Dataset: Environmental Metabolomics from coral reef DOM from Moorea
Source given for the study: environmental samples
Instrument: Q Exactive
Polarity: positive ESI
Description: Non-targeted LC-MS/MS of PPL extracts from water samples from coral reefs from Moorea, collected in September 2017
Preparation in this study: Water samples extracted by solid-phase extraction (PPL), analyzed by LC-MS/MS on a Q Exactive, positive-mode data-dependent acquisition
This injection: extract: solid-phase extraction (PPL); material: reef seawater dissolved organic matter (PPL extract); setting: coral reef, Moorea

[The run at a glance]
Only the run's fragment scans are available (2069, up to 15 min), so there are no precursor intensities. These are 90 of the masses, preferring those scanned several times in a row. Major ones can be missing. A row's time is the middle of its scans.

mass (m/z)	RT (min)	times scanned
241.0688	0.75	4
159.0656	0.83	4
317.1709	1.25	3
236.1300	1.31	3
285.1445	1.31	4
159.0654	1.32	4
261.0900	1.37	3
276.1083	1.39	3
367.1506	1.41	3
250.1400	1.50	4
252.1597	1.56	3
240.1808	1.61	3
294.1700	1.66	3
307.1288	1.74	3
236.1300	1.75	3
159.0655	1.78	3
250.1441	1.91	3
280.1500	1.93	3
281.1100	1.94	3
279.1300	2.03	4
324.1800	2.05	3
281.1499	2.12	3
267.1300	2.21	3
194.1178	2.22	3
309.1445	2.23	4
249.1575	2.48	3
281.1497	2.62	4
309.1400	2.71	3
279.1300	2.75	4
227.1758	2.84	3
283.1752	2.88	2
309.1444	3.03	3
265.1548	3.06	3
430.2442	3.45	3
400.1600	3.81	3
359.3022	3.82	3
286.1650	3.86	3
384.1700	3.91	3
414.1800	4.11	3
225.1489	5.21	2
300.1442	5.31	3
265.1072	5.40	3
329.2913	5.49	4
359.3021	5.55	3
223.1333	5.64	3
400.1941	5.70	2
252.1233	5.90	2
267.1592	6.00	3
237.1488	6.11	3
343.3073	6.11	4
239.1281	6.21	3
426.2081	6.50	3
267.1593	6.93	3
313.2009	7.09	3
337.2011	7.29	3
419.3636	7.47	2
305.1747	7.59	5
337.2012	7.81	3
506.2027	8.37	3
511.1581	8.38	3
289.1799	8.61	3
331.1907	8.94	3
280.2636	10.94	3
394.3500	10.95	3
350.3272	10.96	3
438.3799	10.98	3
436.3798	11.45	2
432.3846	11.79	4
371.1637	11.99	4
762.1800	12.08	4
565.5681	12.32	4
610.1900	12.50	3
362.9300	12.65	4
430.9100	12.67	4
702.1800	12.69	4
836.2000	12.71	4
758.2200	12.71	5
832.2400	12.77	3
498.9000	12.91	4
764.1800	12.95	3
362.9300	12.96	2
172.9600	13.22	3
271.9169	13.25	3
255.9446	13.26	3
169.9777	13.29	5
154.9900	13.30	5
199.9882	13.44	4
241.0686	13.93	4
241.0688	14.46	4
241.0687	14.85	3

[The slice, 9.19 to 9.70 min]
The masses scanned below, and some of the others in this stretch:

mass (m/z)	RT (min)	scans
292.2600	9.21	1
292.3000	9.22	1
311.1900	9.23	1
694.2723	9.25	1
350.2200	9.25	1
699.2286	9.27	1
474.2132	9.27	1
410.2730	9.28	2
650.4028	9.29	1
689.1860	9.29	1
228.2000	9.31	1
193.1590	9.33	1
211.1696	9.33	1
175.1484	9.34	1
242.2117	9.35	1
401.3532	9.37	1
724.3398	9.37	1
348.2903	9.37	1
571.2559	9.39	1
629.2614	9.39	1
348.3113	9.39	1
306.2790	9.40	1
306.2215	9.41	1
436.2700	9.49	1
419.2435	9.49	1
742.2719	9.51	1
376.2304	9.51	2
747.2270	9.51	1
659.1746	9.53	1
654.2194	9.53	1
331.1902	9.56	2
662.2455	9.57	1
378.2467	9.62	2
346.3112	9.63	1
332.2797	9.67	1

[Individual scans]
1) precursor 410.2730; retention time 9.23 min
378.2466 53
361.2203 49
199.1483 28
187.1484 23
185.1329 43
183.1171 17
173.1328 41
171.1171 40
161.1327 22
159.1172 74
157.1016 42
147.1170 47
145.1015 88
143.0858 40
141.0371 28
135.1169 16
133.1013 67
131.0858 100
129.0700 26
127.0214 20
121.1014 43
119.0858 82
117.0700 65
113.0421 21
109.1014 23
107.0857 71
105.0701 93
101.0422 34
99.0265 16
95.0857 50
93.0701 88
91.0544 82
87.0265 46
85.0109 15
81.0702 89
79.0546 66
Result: Ion C23H40NO3S+; neutral C23H39NO3S, RDBE 5; structure open.
Assigned peaks:
79.0546 C6H7+
81.0702 C6H9+
85.0109 C4H5S+
87.0265 C4H7S+
91.0544 C7H7+
93.0701 C7H9+
95.0857 C7H11+
99.0265 C5H7S+
101.0422 C5H9S+
105.0701 C8H9+
107.0857 C8H11+
109.1014 C8H13+
113.0421 C6H9S+
117.0700 C9H9+
119.0858 C9H11+
121.1014 C9H13+
127.0214 C6H7OS+
129.0700 C10H9+
131.0858 C10H11+
133.1013 C10H13+
135.1169 C10H15+
141.0371 C7H9OS+
143.0858 C11H11+
145.1015 C11H13+
147.1170 C11H15+
157.1016 C12H13+
159.1172 C12H15+
161.1327 C12H17+
171.1171 C13H15+
173.1328 C13H17+
183.1171 C14H15+
185.1329 C14H17+
187.1484 C14H19+
199.1483 C15H19+
361.2203 C22H33O2S+
378.2466 C22H36NO2S+ loss of CH4O

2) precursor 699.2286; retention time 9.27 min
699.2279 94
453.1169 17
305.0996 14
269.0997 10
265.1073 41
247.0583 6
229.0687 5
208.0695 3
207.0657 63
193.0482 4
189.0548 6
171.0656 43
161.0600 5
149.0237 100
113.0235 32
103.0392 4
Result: Fragments with one fitting formula: 171.0656 C8H11O4+, 113.0235 C5H5O3+. No confident formula. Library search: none.

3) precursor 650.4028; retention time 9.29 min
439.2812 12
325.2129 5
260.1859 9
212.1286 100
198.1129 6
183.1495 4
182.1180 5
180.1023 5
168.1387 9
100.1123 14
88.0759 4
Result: Fragments with one fitting formula: 168.1387 C10H18NO+, 100.1123 C6H14N+. Candidate ion formulas, none certain: C34H56N3O9+, score 0.24. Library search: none.

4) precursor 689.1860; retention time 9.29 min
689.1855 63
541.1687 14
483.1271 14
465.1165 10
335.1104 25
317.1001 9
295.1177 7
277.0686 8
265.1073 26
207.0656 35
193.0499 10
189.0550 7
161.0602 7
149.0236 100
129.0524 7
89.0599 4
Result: Candidate ion formulas, none certain: C34H34NaO14+, score 0.24. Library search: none.

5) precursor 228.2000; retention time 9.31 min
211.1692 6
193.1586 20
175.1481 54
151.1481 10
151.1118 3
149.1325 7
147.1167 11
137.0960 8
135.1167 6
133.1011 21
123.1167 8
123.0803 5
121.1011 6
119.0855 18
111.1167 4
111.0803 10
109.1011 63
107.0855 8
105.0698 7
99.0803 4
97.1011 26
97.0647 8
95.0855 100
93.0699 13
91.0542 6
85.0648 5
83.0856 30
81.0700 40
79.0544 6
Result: No confident formula. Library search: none.

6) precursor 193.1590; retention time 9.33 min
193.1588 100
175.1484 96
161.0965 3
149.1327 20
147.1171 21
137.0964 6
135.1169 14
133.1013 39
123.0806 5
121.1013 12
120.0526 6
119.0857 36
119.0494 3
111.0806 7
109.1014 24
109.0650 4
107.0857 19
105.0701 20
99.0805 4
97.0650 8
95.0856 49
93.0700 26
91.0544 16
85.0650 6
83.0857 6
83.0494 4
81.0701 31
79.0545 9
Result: Composition C13H21O+; not identified further. Confidence 1.00.
Assigned peaks:
79.0545 C6H7+
81.0701 C6H9+
83.0494 C5H7O+
83.0857 C6H11+
85.0650 C5H9O+
91.0544 C7H7+
93.0700 C7H9+
95.0856 C7H11+ loss of C6H10O
97.0650 C6H9O+ loss of C7H12
105.0701 C8H9+ loss of C5H12O
107.0857 C8H11+ loss of C5H10O
109.1014 C8H13+ loss of C5H8O
111.0806 C7H11O+ loss of C6H10
119.0857 C9H11+ loss of C4H10O
121.1013 C9H13+ loss of C4H8O
123.0806 C8H11O+ loss of C5H10
133.1013 C10H13+ loss of C3H8O
135.1169 C10H15+ loss of C3H6O
137.0964 C9H13O+ loss of C4H8
147.1171 C11H15+ loss of C2H6O
149.1327 C11H17+ loss of C2H4O
175.1484 C13H19+ loss of H2O
193.1588 precursor

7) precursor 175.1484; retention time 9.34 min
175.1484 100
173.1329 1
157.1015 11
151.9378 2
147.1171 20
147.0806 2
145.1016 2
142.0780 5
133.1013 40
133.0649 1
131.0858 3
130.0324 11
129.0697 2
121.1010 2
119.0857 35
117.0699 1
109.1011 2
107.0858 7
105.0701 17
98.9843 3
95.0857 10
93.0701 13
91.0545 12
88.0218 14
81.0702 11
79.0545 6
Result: Composition C13H19+; not identified further. Confidence 1.00.
Assigned peaks:
79.0545 C6H7+ loss of C7H12
81.0702 C6H9+ loss of C7H10
91.0545 C7H7+ loss of C6H12
93.0701 C7H9+ loss of C6H10
95.0857 C7H11+ loss of C6H8
105.0701 C8H9+ loss of C5H10
107.0858 C8H11+ loss of C5H8
119.0857 C9H11+ loss of C4H8
121.1010 C9H13+ loss of C4H6
131.0858 C10H11+ loss of C3H8
133.1013 C10H13+ loss of C3H6
147.1171 C11H15+ loss of C2H4
175.1484 precursor
Ranked candidates for C13H20O [M+H-H2O]+:
2,5,5-trimethyl-1,3,6,7-tetrahydronaphthalen-2-ol, CC1(O)CC=C2C(=CCCC2(C)C)C1, p=0.12
CC1=CC2=CC(O)CC(C)(C)C2CC1 (in silico), p=0.03
none of these, p=0.85

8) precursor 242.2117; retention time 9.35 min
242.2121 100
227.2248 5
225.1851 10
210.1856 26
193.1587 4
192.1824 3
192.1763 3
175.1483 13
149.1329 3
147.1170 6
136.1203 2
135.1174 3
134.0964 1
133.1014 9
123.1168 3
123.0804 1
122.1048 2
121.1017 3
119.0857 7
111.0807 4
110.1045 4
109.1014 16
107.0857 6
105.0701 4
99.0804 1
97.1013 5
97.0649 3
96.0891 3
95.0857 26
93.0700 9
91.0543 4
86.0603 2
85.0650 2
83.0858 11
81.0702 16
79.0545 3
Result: Composition C14H28NO2+; not identified further. Confidence 1.00.
Assigned peaks:
79.0545 C6H7+
81.0702 C6H9+
83.0858 C6H11+
85.0650 C5H9O+
86.0603 C4H8NO+
91.0543 C7H7+
93.0700 C7H9+
95.0857 C7H11+
97.0649 C6H9O+
97.1013 C7H13+
105.0701 C8H9+
107.0857 C8H11+
109.1014 C8H13+
111.0807 C7H11O+
119.0857 C9H11+
121.1017 C9H13+
123.0804 C8H11O+
123.1168 C9H15+
133.1014 C10H13+
147.1170 C11H15+
149.1329 C11H17+
175.1483 C13H19+
193.1587 C13H21O+
210.1856 C13H24NO+ loss of CH4O
225.1851 C14H25O2+ loss of NH3
242.2121 precursor

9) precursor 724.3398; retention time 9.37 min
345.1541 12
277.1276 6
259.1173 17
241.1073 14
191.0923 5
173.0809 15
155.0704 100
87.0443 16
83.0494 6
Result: Likely formula C32H50O17 ([M+NH4]+, ion C32H54NO17+). Confidence 0.98. Class: Carboxylic acids and derivatives.
Assigned peaks:
83.0494 C5H7O+
87.0443 C4H7O2+
155.0704 C8H11O3+
173.0809 C8H13O4+
191.0923 C8H15O5+
241.1073 C12H17O5+
259.1173 C12H19O6+
345.1541 C16H25O8+
Ranked candidates for C32H50O17 [M+NH4]+:
CC(O)CC(=O)OC(C)CC(=O)OC(C)CC(=O)OC(C)CC(=O)OC(C)CC(=O)OC(C)CC(=O)OC(C)CC(=O)OC(C)CC(=O)O (in silico), p=0.24
none of these, p=0.76

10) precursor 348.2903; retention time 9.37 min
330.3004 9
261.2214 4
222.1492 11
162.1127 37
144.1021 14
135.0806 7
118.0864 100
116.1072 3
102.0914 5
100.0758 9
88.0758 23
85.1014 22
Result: Composition C22H38NO2+; not identified further. Confidence 0.97. Class: Benzene and substituted derivatives. This scan alone may not settle the call.
Assigned peaks:
85.1014 C6H13+
88.0758 C4H10NO+
100.0758 C5H10NO+
102.0914 C5H12NO+
118.0864 C5H12NO2+
135.0806 C9H11O+
144.1021 C7H14NO2+
222.1492 C13H20NO2+
261.2214 C18H29O+ loss of C4H9NO

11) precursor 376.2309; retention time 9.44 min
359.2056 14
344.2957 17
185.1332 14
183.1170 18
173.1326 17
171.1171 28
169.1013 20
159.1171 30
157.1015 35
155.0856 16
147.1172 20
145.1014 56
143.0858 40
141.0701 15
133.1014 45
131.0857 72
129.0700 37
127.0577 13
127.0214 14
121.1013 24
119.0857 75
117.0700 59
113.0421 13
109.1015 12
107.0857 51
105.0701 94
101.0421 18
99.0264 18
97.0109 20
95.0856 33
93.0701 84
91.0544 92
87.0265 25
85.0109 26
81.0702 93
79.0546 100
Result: Ion formula probably C22H34NO2S+. Confidence 0.86.
Assigned peaks:
79.0546 C6H7+
81.0702 C6H9+
85.0109 C4H5S+
87.0265 C4H7S+
91.0544 C7H7+
93.0701 C7H9+
95.0856 C7H11+
97.0109 C5H5S+
99.0264 C5H7S+
101.0421 C5H9S+
105.0701 C8H9+
107.0857 C8H11+
109.1015 C8H13+
113.0421 C6H9S+
117.0700 C9H9+
119.0857 C9H11+
121.1013 C9H13+
127.0214 C6H7OS+
127.0577 C7H11S+
129.0700 C10H9+
131.0857 C10H11+
133.1014 C10H13+
141.0701 C11H9+
143.0858 C11H11+
145.1014 C11H13+
147.1172 C11H15+
155.0856 C12H11+
157.1015 C12H13+
159.1171 C12H15+
169.1013 C13H13+
171.1171 C13H15+
173.1326 C13H17+
183.1170 C14H15+
185.1332 C14H17+

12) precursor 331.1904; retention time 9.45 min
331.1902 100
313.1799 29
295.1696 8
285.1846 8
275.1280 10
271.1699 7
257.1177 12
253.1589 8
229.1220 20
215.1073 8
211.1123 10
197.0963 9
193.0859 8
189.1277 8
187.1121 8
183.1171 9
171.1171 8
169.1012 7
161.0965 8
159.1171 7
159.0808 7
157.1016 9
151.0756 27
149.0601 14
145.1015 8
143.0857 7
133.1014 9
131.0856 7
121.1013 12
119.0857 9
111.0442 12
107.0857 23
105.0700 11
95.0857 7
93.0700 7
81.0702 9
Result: Composition C20H27O4+; not identified further. Confidence 1.00.
Assigned peaks:
81.0702 C6H9+
93.0700 C7H9+
95.0857 C7H11+
105.0700 C8H9+
107.0857 C8H11+
111.0442 C6H7O2+
119.0857 C9H11+
121.1013 C9H13+
131.0856 C10H11+
133.1014 C10H13+
143.0857 C11H11+
145.1015 C11H13+
149.0601 C9H9O2+
151.0756 C9H11O2+
157.1016 C12H13+
159.0808 C11H11O+
159.1171 C12H15+
161.0965 C11H13O+
169.1012 C13H13+
171.1171 C13H15+
183.1171 C14H15+
187.1121 C13H15O+
189.1277 C13H17O+
193.0859 C11H13O3+
197.0963 C14H13O+
211.1123 C15H15O+
215.1073 C14H15O2+
229.1220 C15H17O2+
253.1589 C18H21O+ loss of C2H6O3
257.1177 C16H17O3+ loss of C4H10O
271.1699 C18H23O2+ loss of C2H4O2
275.1280 C16H19O4+ loss of C4H8
285.1846 C19H25O2+ loss of CH2O2
295.1696 C20H23O2+ loss of 2 H2O
313.1799 C20H25O3+ loss of H2O
331.1902 precursor

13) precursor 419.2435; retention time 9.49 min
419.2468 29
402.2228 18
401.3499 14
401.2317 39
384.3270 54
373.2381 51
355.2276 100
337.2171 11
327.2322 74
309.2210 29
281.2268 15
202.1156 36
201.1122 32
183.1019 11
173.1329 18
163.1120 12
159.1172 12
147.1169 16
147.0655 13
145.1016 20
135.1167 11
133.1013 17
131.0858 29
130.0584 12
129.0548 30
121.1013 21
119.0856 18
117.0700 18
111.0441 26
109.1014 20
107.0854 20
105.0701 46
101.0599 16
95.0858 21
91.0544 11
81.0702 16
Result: Tentatively CC(C)C1=CC23CCC4C(C)(C(=O)O)CCCC4(C)C2CC1C(C(=O)O)C3C(=O)O or a related isomer (C24H34O6, [M+H]+). Confidence 0.51.
Assigned peaks:
81.0702 C6H9+
91.0544 C7H7+
95.0858 C7H11+
101.0599 C5H9O2+
105.0701 C8H9+
107.0854 C8H11+
109.1014 C8H13+
111.0441 C6H7O2+
117.0700 C9H9+
119.0856 C9H11+
121.1013 C9H13+
129.0548 C6H9O3+
131.0858 C10H11+
133.1013 C10H13+
135.1167 C10H15+
145.1016 C11H13+
147.0655 C6H11O4+
147.1169 C11H15+
159.1172 C12H15+
163.1120 C11H15O+
173.1329 C13H17+
183.1019 C10H15O3+
201.1122 C10H17O4+
281.2268 C21H29+
309.2210 C22H29O+
327.2322 C22H31O2+ loss of C2H4O4
337.2171 C23H29O2+
355.2276 C23H31O3+ loss of CH2O2 + H2O
373.2381 C23H33O4+ loss of CH2O2
401.2317 C24H33O5+ loss of H2O
419.2468 precursor
Ranked candidates for C24H34O6 [M+H]+:
CC(C)C1=CC23CCC4C(C)(C(=O)O)CCCC4(C)C2CC1C(C(=O)O)C3C(=O)O, p=0.37
CC(C)C1=CC23CCC4C(C)(C(=O)O)CCCC4(C)C2CC1C(OC=O)C3C(=O)O, p=0.08
CC(C)C12C=C3C(CC4C(C)(C(=O)O)CCCC4(C)C3CC1)C(C(=O)O)C2C(=O)O, p=0.05
none of these, p=0.50

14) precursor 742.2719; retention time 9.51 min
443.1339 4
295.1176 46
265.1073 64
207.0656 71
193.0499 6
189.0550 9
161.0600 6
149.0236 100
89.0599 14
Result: Candidate ion formulas, none certain: C37H44NO15+, score 0.64. Under C37H44NO15+: assigned product ions: 295.1176 C15H19O6+, 265.1073 C14H17O5+, 207.0656 C11H11O4+, 193.0499 C10H9O4+, 189.0550 C11H9O3+, 161.0600 C10H9O2+, 149.0236 C8H5O3+, 89.0599 C4H9O2+. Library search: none.

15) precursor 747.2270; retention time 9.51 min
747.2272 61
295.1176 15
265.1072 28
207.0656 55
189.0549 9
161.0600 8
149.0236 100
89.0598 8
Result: Candidate ion formulas, none certain: C37H40NaO15+, score 0.59; C34H44KO16+, score 0.08. Top candidate: [M+Na]+ of C37H40O15. Under C37H40NaO15+: fragment formulas: 295.1176 C15H19O6+, 265.1072 C14H17O5+, 207.0656 C11H11O4+, 189.0549 C11H9O3+, 161.0600 C10H9O2+, 149.0236 C8H5O3+, 89.0598 C4H9O2+. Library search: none.

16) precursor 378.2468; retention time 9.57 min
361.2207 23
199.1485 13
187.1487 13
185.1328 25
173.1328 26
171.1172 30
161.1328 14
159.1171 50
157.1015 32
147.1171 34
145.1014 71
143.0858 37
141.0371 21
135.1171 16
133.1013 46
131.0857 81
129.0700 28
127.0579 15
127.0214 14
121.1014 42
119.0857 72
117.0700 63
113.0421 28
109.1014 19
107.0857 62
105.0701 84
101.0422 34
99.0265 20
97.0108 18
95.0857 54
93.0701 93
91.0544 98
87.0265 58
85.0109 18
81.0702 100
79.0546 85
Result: Ion formula probably C22H36NO2S+. Confidence 0.81.
Assigned peaks:
79.0546 C6H7+
81.0702 C6H9+
85.0109 C4H5S+
87.0265 C4H7S+
91.0544 C7H7+
93.0701 C7H9+
95.0857 C7H11+
97.0108 C5H5S+
99.0265 C5H7S+
101.0422 C5H9S+
105.0701 C8H9+
107.0857 C8H11+
109.1014 C8H13+
113.0421 C6H9S+
117.0700 C9H9+
119.0857 C9H11+
121.1014 C9H13+
127.0214 C6H7OS+
127.0579 C7H11S+
129.0700 C10H9+
131.0857 C10H11+
133.1013 C10H13+
135.1171 C10H15+
141.0371 C7H9OS+
143.0858 C11H11+
145.1014 C11H13+
147.1171 C11H15+
157.1015 C12H13+
159.1171 C12H15+
161.1328 C12H17+
171.1172 C13H15+
173.1328 C13H17+
185.1328 C14H17+
187.1487 C14H19+
199.1485 C15H19+
361.2207 C22H33O2S+ loss of NH3

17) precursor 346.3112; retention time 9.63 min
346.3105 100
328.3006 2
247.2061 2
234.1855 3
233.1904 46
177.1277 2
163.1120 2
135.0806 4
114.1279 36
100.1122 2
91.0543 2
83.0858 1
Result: Likely formula C23H39NO ([M+H]+, ion C23H40NO+). Confidence 0.74.
Assigned peaks:
100.1122 C6H14N+
114.1279 C7H16N+
135.0806 C9H11O+
163.1120 C11H15O+
177.1277 C12H17O+
233.1904 C16H25O+
234.1855 C15H24NO+
247.2061 C17H27O+ loss of C6H13N
346.3105 precursor

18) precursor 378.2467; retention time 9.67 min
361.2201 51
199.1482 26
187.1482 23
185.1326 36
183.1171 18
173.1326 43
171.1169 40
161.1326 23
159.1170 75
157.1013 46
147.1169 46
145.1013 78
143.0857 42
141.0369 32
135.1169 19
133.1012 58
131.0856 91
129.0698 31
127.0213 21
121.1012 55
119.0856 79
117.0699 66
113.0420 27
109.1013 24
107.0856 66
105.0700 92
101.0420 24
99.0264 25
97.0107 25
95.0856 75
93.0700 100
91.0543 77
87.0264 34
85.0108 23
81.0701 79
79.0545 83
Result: Ion formula probably C22H36NO2S+. Confidence 0.81.
Assigned peaks:
79.0545 C6H7+
81.0701 C6H9+
85.0108 C4H5S+
87.0264 C4H7S+
91.0543 C7H7+
93.0700 C7H9+
95.0856 C7H11+
97.0107 C5H5S+
99.0264 C5H7S+
101.0420 C5H9S+
105.0700 C8H9+
107.0856 C8H11+
109.1013 C8H13+
113.0420 C6H9S+
117.0699 C9H9+
119.0856 C9H11+
121.1012 C9H13+
127.0213 C6H7OS+
129.0698 C10H9+
131.0856 C10H11+
133.1012 C10H13+
135.1169 C10H15+
141.0369 C7H9OS+
143.0857 C11H11+
145.1013 C11H13+
147.1169 C11H15+
157.1013 C12H13+
159.1170 C12H15+
161.1326 C12H17+
171.1169 C13H15+
173.1326 C13H17+
183.1171 C14H15+
185.1326 C14H17+
187.1482 C14H19+
199.1482 C15H19+
361.2201 C22H33O2S+ loss of NH3

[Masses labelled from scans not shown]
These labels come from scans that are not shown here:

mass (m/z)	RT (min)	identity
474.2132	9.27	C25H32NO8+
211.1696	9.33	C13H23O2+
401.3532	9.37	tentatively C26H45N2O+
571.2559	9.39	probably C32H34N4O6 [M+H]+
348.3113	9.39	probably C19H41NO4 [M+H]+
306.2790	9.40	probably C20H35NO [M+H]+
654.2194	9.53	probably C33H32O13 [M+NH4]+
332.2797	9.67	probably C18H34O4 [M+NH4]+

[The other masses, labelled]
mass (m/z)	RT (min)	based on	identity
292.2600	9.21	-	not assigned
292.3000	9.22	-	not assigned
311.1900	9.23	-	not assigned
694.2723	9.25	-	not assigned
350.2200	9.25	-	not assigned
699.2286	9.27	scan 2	not assigned
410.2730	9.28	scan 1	C23H40NO3S+
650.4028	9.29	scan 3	not assigned
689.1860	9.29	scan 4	not assigned
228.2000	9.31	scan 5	not assigned
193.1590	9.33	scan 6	C13H21O+
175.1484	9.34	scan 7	C13H19+
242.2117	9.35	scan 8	C14H28NO2+
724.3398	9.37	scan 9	probably C32H50O17 [M+NH4]+
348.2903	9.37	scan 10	probably C22H38NO2+
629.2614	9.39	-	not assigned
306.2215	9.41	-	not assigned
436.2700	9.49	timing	probably [M+NH4]+ of the molecule that gives 419.2435 (C24H34O6)
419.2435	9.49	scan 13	tentatively CC(C)C1=CC23CCC4C(C)(C(=O)O)CCCC4(C)C2CC1C(C(=O)O)C3C(=O)O or an isomer, C24H34O6 [M+H]+
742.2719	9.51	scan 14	not assigned
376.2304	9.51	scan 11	tentatively C22H34NO2S+
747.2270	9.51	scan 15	not assigned
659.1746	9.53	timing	probably [M+Na]+ of the molecule that gives 654.2194 (C33H32O13)
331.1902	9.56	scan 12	C20H27O4+
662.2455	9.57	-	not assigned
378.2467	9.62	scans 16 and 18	tentatively C22H36NO2S+
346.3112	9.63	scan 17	probably C23H39NO [M+H]+

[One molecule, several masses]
- At 9.49 min, 2 masses probably come from one molecule, tentatively CC(C)C1=CC23CCC4C(C)(C(=O)O)CCCC4(C)C2CC1C(C(=O)O)C3C(=O)O or an isomer (C24H34O6): 419.2435 [M+H]+ and 436.2700 [M+NH4]+.
- At 9.53 min, 2 masses probably come from one molecule, C33H32O13: 654.2194 [M+NH4]+ and 659.1746 [M+Na]+.